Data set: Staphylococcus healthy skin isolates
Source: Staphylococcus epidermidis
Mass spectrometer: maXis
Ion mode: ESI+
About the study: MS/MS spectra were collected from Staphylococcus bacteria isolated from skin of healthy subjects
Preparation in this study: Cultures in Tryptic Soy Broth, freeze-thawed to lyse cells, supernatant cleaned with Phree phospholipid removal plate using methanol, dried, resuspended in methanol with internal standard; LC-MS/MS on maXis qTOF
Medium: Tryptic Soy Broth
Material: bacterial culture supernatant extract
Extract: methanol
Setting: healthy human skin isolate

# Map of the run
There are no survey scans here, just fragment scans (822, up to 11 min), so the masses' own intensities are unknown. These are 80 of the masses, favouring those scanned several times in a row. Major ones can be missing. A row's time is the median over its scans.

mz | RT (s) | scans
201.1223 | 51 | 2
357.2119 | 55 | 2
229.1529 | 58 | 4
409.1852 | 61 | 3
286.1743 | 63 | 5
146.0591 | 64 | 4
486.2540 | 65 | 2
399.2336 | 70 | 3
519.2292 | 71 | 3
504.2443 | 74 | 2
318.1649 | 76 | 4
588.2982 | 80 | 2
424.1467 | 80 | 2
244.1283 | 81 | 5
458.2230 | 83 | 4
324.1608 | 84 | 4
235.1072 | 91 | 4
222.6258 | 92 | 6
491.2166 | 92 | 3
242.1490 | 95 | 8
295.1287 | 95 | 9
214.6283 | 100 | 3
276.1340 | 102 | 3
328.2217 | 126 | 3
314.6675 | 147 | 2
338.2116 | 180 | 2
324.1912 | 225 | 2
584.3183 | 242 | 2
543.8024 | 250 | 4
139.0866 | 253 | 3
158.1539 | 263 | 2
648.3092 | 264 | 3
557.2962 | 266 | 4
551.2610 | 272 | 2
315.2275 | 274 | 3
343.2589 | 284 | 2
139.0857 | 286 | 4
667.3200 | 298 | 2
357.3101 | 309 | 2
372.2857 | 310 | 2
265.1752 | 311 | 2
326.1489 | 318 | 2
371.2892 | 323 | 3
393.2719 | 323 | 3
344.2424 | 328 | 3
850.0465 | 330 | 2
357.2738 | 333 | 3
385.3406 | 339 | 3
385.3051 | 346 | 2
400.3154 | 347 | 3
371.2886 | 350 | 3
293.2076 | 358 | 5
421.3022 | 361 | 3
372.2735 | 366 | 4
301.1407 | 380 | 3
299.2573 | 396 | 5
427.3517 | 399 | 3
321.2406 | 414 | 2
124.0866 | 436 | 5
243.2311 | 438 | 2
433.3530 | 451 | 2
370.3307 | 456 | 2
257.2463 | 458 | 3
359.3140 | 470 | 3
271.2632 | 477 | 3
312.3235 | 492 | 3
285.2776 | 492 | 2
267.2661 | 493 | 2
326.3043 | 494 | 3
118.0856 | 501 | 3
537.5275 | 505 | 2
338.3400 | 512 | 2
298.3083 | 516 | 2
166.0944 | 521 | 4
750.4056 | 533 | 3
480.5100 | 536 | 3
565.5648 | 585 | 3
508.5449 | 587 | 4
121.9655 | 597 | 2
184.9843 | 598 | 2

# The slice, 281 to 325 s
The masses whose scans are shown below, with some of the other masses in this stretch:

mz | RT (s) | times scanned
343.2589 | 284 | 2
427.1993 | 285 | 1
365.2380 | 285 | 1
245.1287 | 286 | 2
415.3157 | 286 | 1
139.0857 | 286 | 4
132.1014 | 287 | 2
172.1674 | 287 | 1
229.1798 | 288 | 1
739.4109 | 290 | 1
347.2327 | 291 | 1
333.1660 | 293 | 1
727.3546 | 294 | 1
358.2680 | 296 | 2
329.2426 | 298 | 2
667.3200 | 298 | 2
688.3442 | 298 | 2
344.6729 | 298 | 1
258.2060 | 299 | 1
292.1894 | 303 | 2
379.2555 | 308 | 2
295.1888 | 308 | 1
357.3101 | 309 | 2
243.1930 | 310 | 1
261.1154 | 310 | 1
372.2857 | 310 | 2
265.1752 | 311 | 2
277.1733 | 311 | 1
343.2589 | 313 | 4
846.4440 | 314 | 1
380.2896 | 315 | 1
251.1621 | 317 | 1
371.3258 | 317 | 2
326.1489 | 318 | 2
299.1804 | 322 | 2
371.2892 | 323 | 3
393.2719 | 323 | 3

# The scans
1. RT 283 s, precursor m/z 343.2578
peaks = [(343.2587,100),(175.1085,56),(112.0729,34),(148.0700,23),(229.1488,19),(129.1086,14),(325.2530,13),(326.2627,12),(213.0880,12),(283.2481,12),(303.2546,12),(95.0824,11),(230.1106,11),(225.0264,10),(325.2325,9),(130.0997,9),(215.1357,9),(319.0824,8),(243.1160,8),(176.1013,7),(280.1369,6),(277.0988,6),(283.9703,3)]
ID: Best ion formula, uncertain: C18H35N2O4+. A better scan would help confirm this.

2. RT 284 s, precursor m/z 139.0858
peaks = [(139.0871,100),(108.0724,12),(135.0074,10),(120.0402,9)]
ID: Best ion formula, uncertain: C7H11N2O+. A better scan would help confirm this.

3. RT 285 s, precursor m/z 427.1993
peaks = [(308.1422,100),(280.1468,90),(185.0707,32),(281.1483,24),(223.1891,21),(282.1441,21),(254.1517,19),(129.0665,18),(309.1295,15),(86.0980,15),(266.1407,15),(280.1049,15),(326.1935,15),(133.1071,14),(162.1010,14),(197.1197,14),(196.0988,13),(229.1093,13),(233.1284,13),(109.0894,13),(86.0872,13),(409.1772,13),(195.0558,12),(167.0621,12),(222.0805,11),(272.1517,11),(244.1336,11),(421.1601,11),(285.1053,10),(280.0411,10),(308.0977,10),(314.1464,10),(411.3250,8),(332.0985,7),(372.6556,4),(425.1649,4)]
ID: Best ion formula, uncertain: C22H27N4O5+. A better scan would help confirm this. Estimated probability 0.73.
Peaks:
- 332.0985: C19H14N3O3+
- 314.1464: C17H20N3O3+
- 308.1422: C18H18N3O2+
- 282.1441: C13H20N3O4+
- 280.1468: C17H18N3O+
- 244.1336: C15H18NO2+
- 233.1284: C13H17N2O2+
- 195.0558: C12H7N2O+
- 185.0707: C11H9N2O+
- 167.0621: C11H7N2+
- 162.1010: C9H12N3+
- 133.1071: C4H13N4O+
- 129.0665: C5H9N2O2+
- 86.0980: C5H12N+

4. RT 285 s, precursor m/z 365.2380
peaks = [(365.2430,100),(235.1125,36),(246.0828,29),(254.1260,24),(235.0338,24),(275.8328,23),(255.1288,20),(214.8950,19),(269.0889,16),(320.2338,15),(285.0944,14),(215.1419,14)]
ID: Best ion formula, uncertain: C18H34N2NaO4+. Another ion of the same compound would help confirm this.

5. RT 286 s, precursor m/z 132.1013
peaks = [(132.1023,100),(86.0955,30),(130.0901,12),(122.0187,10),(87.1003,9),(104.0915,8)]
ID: Likely formula C6H13NO2 ([M+H]+, ion C6H14NO2+).

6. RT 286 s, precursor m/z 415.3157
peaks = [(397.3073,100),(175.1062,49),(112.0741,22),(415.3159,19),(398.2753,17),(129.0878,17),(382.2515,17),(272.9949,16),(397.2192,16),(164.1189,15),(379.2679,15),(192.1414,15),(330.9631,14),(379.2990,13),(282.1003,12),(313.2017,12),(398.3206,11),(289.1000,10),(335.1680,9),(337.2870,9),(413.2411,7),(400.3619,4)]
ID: Best ion formula, uncertain: C27H43O3+. This spectrum alone may not be enough to confirm it. Some main peaks are unassigned, so the spectrum may be mixed.

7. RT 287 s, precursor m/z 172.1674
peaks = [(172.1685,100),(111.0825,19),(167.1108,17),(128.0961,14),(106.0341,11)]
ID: Best ion formula, uncertain: C10H22NO+. A better scan would help confirm this.

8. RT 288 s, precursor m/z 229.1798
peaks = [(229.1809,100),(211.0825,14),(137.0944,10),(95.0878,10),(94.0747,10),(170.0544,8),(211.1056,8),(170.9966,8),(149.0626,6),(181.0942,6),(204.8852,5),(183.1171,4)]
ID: Best ion formula, uncertain: C13H25O3+. A better scan would help confirm this.

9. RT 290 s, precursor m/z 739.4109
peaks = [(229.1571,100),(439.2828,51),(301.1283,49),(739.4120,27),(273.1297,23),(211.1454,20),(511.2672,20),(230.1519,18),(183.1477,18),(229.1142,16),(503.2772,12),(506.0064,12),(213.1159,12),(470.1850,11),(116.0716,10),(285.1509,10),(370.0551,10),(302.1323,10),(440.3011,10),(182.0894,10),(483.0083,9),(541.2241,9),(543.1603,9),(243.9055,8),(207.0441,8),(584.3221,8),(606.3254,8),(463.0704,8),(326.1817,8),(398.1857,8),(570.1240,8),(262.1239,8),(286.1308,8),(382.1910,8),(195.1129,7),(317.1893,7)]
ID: Likely formula C37H54N8O8 ([M+H]+, ion C37H55N8O8+). A better scan would help confirm this. Estimated probability 0.74.
Peaks:
- 739.4120: C37H55N8O8+ (precursor)
- 541.2241: C27H33N4O8+
- 195.1129: C10H15N2O2+
- 116.0716: C5H10NO2+

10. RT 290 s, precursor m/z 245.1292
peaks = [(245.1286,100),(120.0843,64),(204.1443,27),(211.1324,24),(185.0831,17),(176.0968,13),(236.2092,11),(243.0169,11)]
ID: Best ion formula, uncertain: C14H17N2O2+. A better scan would help confirm this. Some main peaks are unassigned, so the spectrum may be mixed.

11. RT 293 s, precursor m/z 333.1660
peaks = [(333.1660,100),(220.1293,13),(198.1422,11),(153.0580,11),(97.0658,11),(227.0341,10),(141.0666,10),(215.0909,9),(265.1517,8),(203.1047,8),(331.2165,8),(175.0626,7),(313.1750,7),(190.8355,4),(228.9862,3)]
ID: Likely formula C17H26O5 ([M+Na]+, ion C17H26NaO5+). Another ion of the same compound would help confirm this. Estimated probability 0.77.
Peaks:
- 333.1660: C17H26NaO5+ (precursor)
- 97.0658: C6H9O+

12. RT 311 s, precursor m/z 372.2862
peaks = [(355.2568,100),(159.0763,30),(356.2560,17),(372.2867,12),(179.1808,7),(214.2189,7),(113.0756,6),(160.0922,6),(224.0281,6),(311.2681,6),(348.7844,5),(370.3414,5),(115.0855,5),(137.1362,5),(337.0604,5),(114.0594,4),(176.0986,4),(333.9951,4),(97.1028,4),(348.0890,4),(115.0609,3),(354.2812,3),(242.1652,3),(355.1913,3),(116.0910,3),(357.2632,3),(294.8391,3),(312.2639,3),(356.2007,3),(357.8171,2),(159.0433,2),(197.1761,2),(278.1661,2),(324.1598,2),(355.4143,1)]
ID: Likely formula C19H37N3O4 ([M+H]+, ion C19H38N3O4+). Estimated probability 0.93.
Peaks:
- 372.2867: C19H38N3O4+ (precursor)
- 356.2560: C18H34N3O4+ (CH4 lost)
- 355.2568: C19H35N2O4+ (NH3 lost)
- 311.2681: C18H35N2O2+ (CH3NO2 lost)
- 179.1808: C13H23+
- 159.0763: C6H11N2O3+
- 115.0855: C5H11N2O+
- 97.1028: C7H13+

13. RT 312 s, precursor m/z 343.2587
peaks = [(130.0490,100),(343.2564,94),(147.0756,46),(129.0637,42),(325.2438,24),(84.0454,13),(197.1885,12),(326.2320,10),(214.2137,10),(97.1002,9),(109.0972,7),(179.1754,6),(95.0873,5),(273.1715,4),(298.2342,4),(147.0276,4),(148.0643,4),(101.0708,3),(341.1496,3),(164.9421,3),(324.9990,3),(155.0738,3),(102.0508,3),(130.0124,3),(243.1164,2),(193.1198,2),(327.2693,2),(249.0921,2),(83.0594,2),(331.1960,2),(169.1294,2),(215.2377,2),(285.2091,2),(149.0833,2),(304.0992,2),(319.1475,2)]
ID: Likely formula C18H34N2O4 ([M+H]+, ion C18H35N2O4+). Estimated probability 0.96.
Peaks:
- 343.2564: C18H35N2O4+ (precursor)
- 326.2320: C18H32NO4+ (NH3 lost)
- 214.2137: C13H28NO+
- 197.1885: C13H25O+
- 147.0756: C5H11N2O3+
- 130.0490: C5H8NO3+
- 97.1002: C7H13+
- 95.0873: C7H11+
- 84.0454: C4H6NO+

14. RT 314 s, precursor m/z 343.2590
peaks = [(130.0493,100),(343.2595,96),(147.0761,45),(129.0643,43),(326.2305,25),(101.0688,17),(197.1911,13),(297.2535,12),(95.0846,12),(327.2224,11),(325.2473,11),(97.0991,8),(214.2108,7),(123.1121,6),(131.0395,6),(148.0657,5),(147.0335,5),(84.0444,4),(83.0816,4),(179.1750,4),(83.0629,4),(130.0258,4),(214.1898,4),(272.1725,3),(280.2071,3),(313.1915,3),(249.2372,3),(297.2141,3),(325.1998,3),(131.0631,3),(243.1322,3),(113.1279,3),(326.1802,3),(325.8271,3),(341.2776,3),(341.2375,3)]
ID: Likely formula C18H34N2O4 ([M+H]+, ion C18H35N2O4+). Estimated probability 0.95. Likely class: Carboxylic acids and derivatives.
Peaks:
- 343.2595: C18H35N2O4+ (precursor)
- 326.2305: C18H32NO4+ (NH3 lost)
- 325.2473: C18H33N2O3+ (H2O lost)
- 297.2535: C17H33N2O2+ (CH2O2 lost)
- 197.1911: C13H25O+
- 147.0761: C5H11N2O3+
- 130.0493: C5H8NO3+
- 129.0643: C5H9N2O2+
- 95.0846: C7H11+
- 84.0444: C4H6NO+

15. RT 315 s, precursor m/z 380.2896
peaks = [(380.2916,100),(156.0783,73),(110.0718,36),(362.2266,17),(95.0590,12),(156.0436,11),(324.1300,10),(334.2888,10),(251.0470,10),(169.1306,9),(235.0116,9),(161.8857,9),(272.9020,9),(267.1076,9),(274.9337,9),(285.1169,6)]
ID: Likely formula C21H37N3O3 ([M+H]+, ion C21H38N3O3+). Estimated probability 0.92. Likely class: Carboxylic acids and derivatives.
Peaks:
- 380.2916: C21H38N3O3+ (precursor)
- 156.0436: C10H6NO+
- 110.0718: C5H8N3+
- 95.0590: C5H7N2+

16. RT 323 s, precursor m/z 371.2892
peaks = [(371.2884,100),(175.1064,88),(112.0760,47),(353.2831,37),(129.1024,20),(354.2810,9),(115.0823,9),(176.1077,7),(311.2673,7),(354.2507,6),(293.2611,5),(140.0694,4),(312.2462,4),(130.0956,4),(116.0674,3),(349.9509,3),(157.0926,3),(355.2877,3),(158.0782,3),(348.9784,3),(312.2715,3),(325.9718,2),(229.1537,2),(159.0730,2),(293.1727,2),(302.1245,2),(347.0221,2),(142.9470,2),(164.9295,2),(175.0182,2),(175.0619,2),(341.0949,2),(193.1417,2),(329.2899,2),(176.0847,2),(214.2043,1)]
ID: Likely formula C20H38N2O4 ([M+H]+, ion C20H39N2O4+). Estimated probability 0.95. Likely class: Carboxylic acids and derivatives.
Peaks:
- 371.2884: C20H39N2O4+ (precursor)
- 353.2831: C20H37N2O3+ (H2O lost)
- 311.2673: C18H35N2O2+ (C2H4O2 lost)
- 293.2611: C18H33N2O+ (C2H6O3 lost)
- 175.1064: C7H15N2O3+
- 140.0694: C7H10NO2+
- 129.1024: C6H13N2O+
- 112.0760: C6H10NO+
Candidates for C20H38N2O4 [M+H]+, with the chance of each:
- CCCCCCCCCCCCC(=O)NC(CCCNC(C)=O)C(=O)O (in silico) (15%)
- CCCCCCCCCCCCC(=O)NCCCC(NC(C)=O)C(=O)O (in silico) (7%)
- not listed (78%)

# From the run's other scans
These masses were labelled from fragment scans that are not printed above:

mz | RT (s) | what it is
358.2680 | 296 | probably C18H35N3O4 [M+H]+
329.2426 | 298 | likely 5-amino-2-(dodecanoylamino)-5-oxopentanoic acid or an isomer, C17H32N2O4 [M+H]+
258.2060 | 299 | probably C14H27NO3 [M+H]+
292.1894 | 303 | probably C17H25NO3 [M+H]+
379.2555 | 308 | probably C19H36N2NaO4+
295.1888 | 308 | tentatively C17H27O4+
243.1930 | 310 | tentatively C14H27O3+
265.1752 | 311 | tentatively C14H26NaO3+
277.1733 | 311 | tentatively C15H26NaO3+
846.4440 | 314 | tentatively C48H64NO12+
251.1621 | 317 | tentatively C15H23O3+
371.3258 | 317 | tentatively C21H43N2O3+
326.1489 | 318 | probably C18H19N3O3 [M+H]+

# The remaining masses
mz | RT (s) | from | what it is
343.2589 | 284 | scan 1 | tentatively C18H35N2O4+
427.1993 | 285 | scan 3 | tentatively C22H27N4O5+
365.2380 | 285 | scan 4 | tentatively C18H34N2NaO4+
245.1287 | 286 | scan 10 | tentatively C14H17N2O2+ (the spectrum may be mixed)
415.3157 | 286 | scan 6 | tentatively C27H43O3+ (the spectrum may be mixed)
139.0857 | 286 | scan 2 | tentatively C7H11N2O+
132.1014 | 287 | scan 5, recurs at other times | probably C6H13NO2 [M+H]+ (perhaps background, or a peak's tail)
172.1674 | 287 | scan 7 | tentatively C10H22NO+
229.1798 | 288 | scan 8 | tentatively C13H25O3+
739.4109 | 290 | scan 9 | probably C37H54N8O8 [M+H]+
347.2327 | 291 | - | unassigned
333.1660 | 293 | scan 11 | probably C17H26O5 [M+Na]+
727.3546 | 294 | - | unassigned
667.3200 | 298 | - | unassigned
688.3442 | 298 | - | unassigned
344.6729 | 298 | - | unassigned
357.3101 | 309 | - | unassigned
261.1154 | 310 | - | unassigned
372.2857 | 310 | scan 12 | probably C19H37N3O4 [M+H]+
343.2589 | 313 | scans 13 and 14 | probably C18H34N2O4 [M+H]+
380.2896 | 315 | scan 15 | probably C21H37N3O3 [M+H]+
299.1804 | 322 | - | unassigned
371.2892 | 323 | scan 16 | probably C20H38N2O4 [M+H]+
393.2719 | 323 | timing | probably [M+Na]+ of the molecule that gives 371.2892 (C20H38N2O4)

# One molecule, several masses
- At 323 s, 2 masses probably come from one molecule, C20H38N2O4: 371.2892 [M+H]+ and 393.2719 [M+Na]+.